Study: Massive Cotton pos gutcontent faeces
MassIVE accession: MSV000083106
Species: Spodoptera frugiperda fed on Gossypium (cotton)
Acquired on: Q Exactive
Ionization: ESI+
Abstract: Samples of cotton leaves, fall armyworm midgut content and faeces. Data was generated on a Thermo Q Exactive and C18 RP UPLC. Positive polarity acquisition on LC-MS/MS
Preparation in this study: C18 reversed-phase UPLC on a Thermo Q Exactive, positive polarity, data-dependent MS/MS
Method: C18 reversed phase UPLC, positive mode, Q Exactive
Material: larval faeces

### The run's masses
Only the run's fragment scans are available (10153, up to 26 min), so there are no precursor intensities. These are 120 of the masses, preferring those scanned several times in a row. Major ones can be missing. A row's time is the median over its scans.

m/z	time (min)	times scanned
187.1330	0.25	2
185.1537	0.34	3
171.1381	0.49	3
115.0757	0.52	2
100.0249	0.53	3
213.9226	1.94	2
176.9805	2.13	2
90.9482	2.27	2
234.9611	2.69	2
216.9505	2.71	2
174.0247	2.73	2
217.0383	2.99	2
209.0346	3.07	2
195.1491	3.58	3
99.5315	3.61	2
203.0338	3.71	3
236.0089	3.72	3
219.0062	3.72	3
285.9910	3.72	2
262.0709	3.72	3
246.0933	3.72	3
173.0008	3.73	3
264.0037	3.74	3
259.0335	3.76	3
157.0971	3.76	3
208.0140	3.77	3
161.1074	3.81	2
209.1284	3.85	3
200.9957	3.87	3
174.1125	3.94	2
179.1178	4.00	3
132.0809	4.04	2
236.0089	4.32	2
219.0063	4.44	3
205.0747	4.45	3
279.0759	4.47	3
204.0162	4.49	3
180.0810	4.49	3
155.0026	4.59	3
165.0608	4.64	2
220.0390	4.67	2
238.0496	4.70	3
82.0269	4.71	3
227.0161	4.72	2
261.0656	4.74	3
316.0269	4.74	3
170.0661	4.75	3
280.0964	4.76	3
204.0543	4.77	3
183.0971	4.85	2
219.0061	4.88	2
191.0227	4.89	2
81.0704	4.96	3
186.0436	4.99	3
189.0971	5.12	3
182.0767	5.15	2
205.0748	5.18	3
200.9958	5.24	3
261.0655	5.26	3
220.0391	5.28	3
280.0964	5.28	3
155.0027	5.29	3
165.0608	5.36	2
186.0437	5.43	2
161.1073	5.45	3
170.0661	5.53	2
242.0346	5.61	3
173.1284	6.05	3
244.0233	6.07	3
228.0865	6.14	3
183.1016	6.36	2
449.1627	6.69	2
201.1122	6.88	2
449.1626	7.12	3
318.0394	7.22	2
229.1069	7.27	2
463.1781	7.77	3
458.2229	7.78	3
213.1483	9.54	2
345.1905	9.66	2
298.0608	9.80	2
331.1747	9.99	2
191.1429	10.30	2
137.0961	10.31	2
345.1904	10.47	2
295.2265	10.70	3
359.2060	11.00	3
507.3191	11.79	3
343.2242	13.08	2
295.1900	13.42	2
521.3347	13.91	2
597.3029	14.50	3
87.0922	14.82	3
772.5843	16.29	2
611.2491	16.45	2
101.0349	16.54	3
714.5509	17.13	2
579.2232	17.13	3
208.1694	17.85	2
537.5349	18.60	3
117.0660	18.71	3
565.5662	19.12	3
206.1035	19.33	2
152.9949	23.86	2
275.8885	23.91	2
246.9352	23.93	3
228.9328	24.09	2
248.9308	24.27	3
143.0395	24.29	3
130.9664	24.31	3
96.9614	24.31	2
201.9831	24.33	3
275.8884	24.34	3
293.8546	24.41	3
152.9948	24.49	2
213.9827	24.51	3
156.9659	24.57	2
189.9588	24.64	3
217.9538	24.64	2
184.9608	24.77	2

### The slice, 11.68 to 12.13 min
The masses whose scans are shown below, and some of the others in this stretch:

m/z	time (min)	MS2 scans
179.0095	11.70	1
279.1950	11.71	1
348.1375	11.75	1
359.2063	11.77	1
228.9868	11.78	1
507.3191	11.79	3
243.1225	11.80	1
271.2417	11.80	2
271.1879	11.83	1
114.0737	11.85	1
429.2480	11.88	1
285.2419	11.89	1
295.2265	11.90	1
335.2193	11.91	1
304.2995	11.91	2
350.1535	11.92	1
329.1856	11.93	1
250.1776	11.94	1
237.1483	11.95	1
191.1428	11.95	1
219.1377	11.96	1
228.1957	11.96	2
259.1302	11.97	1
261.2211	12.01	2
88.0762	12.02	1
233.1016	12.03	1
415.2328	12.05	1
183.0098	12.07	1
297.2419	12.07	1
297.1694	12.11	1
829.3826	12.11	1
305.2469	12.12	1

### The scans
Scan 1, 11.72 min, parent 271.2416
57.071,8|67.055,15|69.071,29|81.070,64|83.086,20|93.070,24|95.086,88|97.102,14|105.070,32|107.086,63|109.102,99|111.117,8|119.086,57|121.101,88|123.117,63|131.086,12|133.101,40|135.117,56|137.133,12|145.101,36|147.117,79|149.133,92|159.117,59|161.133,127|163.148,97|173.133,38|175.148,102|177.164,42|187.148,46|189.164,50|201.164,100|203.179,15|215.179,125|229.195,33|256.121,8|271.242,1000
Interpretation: Ion formula C20H31+; adduct and structure open.
Peak formulas, by exact mass: 271.242: C20H31+ precursor; 229.195: C17H25+ (loss of C3H6); 215.179: C16H23+ (loss of C4H8); 203.179: C15H23+ (loss of C5H8); 201.164: C15H21+ (loss of C5H10); 189.164: C14H21+ (loss of C6H10); 187.148: C14H19+ (loss of C6H12); 177.164: C13H21+ (loss of C7H10); 175.148: C13H19+ (loss of C7H12); 173.133: C13H17+ (loss of C7H14); 163.148: C12H19+; 161.133: C12H17+; 159.117: C12H15+; 149.133: C11H17+; 147.117: C11H15+; 145.101: C11H13+; 137.133: C10H17+; 135.117: C10H15+; 133.101: C10H13+; 131.086: C10H11+; 123.117: C9H15+; 121.101: C9H13+; 119.086: C9H11+; 111.117: C8H15+; 109.102: C8H13+; 107.086: C8H11+; 105.070: C8H9+; 97.102: C7H13+; 95.086: C7H11+; 93.070: C7H9+; 83.086: C6H11+; 81.070: C6H9+; 69.071: C5H9+; 67.055: C5H7+; 57.071: C4H9+

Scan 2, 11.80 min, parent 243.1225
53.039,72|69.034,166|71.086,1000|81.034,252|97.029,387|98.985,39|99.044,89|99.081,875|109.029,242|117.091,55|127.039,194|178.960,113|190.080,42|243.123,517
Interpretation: Ion formula C12H19O5+; adduct and structure open.
Peak formulas, by exact mass: 243.123: C12H19O5+ precursor; 127.039: C6H7O3+; 117.091: C6H13O2+; 109.029: C6H5O2+; 99.081: C6H11O+; 99.044: C5H7O2+; 97.029: C5H5O2+; 81.034: C5H5O+; 71.086: C5H11+; 69.034: C4H5O+; 53.039: C4H5+

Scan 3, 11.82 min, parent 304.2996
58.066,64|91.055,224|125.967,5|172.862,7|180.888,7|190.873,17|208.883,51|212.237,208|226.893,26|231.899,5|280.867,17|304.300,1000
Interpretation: Benzododecinium, CCCCCCCCCCCC[N+](C)(C)Cc1ccccc1 or a close isomer (C21H38N, [M]+).
Peak formulas, by exact mass: 304.300: C21H38N+ precursor; 212.237: C14H30N+ (loss of C7H8); 91.055: C7H7+; 58.066: C3H8N+

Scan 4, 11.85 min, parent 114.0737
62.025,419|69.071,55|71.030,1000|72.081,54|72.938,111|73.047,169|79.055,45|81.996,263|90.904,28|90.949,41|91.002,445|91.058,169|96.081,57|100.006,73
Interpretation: Not annotated.

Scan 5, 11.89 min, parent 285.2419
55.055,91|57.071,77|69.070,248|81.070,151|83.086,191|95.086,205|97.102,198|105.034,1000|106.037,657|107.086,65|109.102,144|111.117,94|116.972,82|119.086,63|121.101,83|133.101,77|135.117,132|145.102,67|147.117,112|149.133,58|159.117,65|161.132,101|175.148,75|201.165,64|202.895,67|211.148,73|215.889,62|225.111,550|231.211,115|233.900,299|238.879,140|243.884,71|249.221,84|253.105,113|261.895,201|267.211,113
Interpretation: Ion formula C17H33O3+; adduct and structure open.

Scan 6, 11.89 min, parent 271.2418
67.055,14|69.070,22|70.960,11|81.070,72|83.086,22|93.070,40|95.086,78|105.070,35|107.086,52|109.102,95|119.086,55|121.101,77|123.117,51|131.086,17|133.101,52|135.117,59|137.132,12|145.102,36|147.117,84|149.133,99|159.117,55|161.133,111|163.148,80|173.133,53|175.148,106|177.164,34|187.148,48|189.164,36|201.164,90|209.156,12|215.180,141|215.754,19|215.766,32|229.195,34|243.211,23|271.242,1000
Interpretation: Ion formula C20H31+; adduct and structure open.
Peak formulas, by exact mass: 271.242: C20H31+ precursor; 243.211: C18H27+ (loss of C2H4); 229.195: C17H25+ (loss of C3H6); 215.180: C16H23+ (loss of C4H8); 201.164: C15H21+ (loss of C5H10); 189.164: C14H21+ (loss of C6H10); 187.148: C14H19+ (loss of C6H12); 177.164: C13H21+ (loss of C7H10); 175.148: C13H19+ (loss of C7H12); 173.133: C13H17+ (loss of C7H14); 163.148: C12H19+; 161.133: C12H17+; 159.117: C12H15+; 149.133: C11H17+; 147.117: C11H15+; 145.102: C11H13+; 137.132: C10H17+; 135.117: C10H15+; 133.101: C10H13+; 131.086: C10H11+; 123.117: C9H15+; 121.101: C9H13+; 119.086: C9H11+; 109.102: C8H13+; 107.086: C8H11+; 105.070: C8H9+; 95.086: C7H11+; 93.070: C7H9+; 83.086: C6H11+; 81.070: C6H9+; 69.070: C5H9+; 67.055: C5H7+

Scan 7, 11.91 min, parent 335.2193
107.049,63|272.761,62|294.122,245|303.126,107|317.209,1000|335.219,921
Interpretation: Ion formula probably C18H32NaO4+.
Peak formulas, by exact mass: 335.219: C18H32NaO4+ precursor; 317.209: C18H30NaO3+ (loss of H2O); 107.049: C7H7O+

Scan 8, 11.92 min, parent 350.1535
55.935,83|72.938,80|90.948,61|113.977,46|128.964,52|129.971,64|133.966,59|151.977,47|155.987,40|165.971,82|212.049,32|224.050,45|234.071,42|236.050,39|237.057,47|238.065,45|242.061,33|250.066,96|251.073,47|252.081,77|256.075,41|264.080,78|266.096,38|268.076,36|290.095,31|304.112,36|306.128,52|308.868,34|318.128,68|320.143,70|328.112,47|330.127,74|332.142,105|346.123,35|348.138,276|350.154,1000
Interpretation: Ranked ion formulas (unconfirmed): C17H24N3O3S+ 0.62. The first would be C17H23N3O3S as [M+H]+. Under C17H24N3O3S+: fragment formulas: 332.142 C17H22N3O2S+, 320.143 C16H22N3O2S+, 318.128 C16H20N3O2S+, 306.128 C15H20N3O2S+, 304.112 C15H18N3O2S+, 268.076 C11H14N3O3S+, 266.096 C12H16N3O2S+, 264.080 C12H14N3O2S+, 256.075 C10H14N3O3S+, 252.081 C11H14N3O2S+, 250.066 C11H12N3O2S+, 242.061 C9H12N3O3S+, 238.065 C10H12N3O2S+, 236.050 C10H10N3O2S+, 234.071 C11H12N3OS+, 224.050 C9H10N3O2S+, 212.049 C8H10N3O2S+, 155.987 C4H2N3O2S+, 128.964 C4HO3S+. Precursor loses CH2O to 320.143, CH4O to 318.128, C2H6O to 304.112.

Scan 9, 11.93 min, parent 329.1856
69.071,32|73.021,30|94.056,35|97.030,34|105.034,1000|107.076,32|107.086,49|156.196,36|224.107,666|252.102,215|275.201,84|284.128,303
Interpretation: Ion C19H25N2O3+, likely [M+H]+ of C19H24N2O3; structure open.
Peak formulas, by exact mass: 284.128: C17H18NO3+ (loss of C2H7N); 224.107: C15H14NO+; 107.086: C8H11+; 105.034: C7H5O+

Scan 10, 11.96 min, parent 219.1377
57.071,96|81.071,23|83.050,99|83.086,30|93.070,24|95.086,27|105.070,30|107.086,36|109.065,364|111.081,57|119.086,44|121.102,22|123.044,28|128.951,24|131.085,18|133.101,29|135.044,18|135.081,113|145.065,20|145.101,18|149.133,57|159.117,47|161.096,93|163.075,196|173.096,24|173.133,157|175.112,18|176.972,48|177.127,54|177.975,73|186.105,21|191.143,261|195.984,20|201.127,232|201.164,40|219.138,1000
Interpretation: Ion formula C14H19O2+; adduct and structure open.
Peak formulas, by exact mass: 219.138: C14H19O2+ precursor; 201.127: C14H17O+ (loss of H2O); 191.143: C13H19O+ (loss of CO); 177.127: C12H17O+ (loss of C2H2O); 175.112: C12H15O+ (loss of C2H4O); 173.133: C13H17+ (loss of CH2O2); 173.096: C12H13O+ (loss of C2H6O); 163.075: C10H11O2+ (loss of C4H8); 161.096: C11H13O+ (loss of C3H6O); 159.117: C12H15+ (loss of C2H4O2); 149.133: C11H17+ (loss of C3H2O2); 145.101: C11H13+ (loss of C3H6O2); 145.065: C10H9O+ (loss of C4H10O); 135.081: C9H11O+ (loss of C5H8O); 135.044: C8H7O2+ (loss of C6H12); 133.101: C10H13+ (loss of C4H6O2); 131.085: C10H11+ (loss of C4H8O2); 123.044: C7H7O2+ (loss of C7H12); 121.102: C9H13+ (loss of C5H6O2); 119.086: C9H11+; 111.081: C7H11O+; 109.065: C7H9O+; 107.086: C8H11+; 105.070: C8H9+; 95.086: C7H11+; 93.070: C7H9+; 83.086: C6H11+; 83.050: C5H7O+; 81.071: C6H9+; 57.071: C4H9+

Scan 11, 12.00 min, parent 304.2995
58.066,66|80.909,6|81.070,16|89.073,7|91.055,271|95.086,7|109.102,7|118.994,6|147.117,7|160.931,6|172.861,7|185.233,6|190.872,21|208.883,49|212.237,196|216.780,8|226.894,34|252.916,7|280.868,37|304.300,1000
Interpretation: Benzododecinium, CCCCCCCCCCCC[N+](C)(C)Cc1ccccc1 or a close isomer (C21H38N, [M]+).
Peak formulas, by exact mass: 304.300: C21H38N+ precursor; 212.237: C14H30N+ (loss of C7H8); 91.055: C7H7+; 81.070: C6H9+; 58.066: C3H8N+

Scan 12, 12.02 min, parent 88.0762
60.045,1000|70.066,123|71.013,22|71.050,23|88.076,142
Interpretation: Precursor loses H2O to 70.066, C2H4 to 60.045. Small ions: 70.066 C4H8N+, 60.045 C2H6NO+.

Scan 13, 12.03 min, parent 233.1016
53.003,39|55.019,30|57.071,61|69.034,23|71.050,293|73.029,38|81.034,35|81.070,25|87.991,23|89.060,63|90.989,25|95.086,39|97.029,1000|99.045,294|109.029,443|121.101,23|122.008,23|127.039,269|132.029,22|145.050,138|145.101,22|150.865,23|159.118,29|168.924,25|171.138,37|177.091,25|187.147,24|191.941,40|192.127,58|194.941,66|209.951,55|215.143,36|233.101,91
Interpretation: Ion formula C10H17O6+; adduct and structure open.
Peak formulas, by exact mass: 233.101: C10H17O6+ precursor; 145.050: C6H9O4+ (loss of C4H8O2); 127.039: C6H7O3+; 109.029: C6H5O2+; 99.045: C5H7O2+; 97.029: C5H5O2+; 89.060: C4H9O2+; 71.050: C4H7O+; 57.071: C4H9+

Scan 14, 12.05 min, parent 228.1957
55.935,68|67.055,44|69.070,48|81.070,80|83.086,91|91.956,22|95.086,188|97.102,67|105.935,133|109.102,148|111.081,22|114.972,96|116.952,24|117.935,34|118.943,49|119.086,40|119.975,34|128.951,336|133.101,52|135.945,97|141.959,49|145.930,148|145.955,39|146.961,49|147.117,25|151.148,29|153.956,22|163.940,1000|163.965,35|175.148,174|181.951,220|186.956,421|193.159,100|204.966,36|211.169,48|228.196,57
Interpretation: Reads as inorganic or metal-containing ion.

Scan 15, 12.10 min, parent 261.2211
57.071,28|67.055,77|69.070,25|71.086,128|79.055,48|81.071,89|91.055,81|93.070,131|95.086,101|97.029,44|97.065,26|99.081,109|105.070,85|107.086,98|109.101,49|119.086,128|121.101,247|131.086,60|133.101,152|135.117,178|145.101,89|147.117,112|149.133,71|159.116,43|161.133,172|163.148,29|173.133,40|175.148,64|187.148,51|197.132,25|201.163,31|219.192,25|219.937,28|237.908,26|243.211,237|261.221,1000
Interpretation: Ion formula C18H29O+; adduct and structure open.
Peak formulas, by exact mass: 261.221: C18H29O+ precursor; 243.211: C18H27+ (loss of H2O); 187.148: C14H19+ (loss of C4H10O); 175.148: C13H19+ (loss of C5H10O); 173.133: C13H17+ (loss of C5H12O); 163.148: C12H19+ (loss of C6H10O); 161.133: C12H17+; 159.116: C12H15+; 149.133: C11H17+; 147.117: C11H15+; 145.101: C11H13+; 135.117: C10H15+; 133.101: C10H13+; 131.086: C10H11+; 121.101: C9H13+; 119.086: C9H11+; 109.101: C8H13+; 107.086: C8H11+; 105.070: C8H9+; 99.081: C6H11O+; 97.065: C6H9O+; 95.086: C7H11+; 93.070: C7H9+; 91.055: C7H7+; 81.071: C6H9+; 79.055: C6H7+; 71.086: C5H11+; 69.070: C5H9+; 67.055: C5H7+; 57.071: C4H9+

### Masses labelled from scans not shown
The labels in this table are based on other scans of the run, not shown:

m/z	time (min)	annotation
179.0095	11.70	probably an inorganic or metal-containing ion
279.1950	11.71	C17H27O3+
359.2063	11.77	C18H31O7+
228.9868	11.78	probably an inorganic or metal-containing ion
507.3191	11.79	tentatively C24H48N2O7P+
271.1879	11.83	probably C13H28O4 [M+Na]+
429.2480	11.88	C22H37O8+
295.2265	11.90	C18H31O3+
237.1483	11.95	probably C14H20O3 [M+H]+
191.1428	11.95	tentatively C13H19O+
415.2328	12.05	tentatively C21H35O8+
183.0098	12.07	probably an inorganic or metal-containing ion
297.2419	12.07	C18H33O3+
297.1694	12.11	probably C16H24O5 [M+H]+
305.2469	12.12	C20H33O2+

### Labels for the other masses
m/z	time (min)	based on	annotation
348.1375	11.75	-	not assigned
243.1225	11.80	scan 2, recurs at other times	C12H19O5+ (perhaps background, or a peak's tail)
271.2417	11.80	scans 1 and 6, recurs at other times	C20H31+ (perhaps background, or a peak's tail)
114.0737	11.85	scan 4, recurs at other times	not assigned (perhaps background, or a peak's tail)
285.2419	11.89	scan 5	probably C17H33O3+
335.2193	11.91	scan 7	tentatively C18H32NaO4+
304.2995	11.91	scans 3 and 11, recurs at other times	Benzododecinium or an isomer, C21H38N [M]+, usually a lab contaminant (perhaps background, or a peak's tail)
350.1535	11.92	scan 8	not assigned
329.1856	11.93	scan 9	probably C19H24N2O3 [M+H]+
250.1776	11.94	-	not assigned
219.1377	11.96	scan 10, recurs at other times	C14H19O2+ (perhaps background, or a peak's tail)
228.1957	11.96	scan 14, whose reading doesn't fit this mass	not assigned
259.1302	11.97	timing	probably [M+Na]+ of the molecule that gives 237.1483 (C14H20O3)
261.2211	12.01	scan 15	C18H29O+
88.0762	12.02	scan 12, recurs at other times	not assigned (perhaps background, or a peak's tail)
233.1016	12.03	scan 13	C10H17O6+
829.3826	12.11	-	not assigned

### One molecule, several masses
- At 11.95 min, 2 masses probably come from one molecule, C14H20O3: 237.1483 [M+H]+ and 259.1302 [M+Na]+.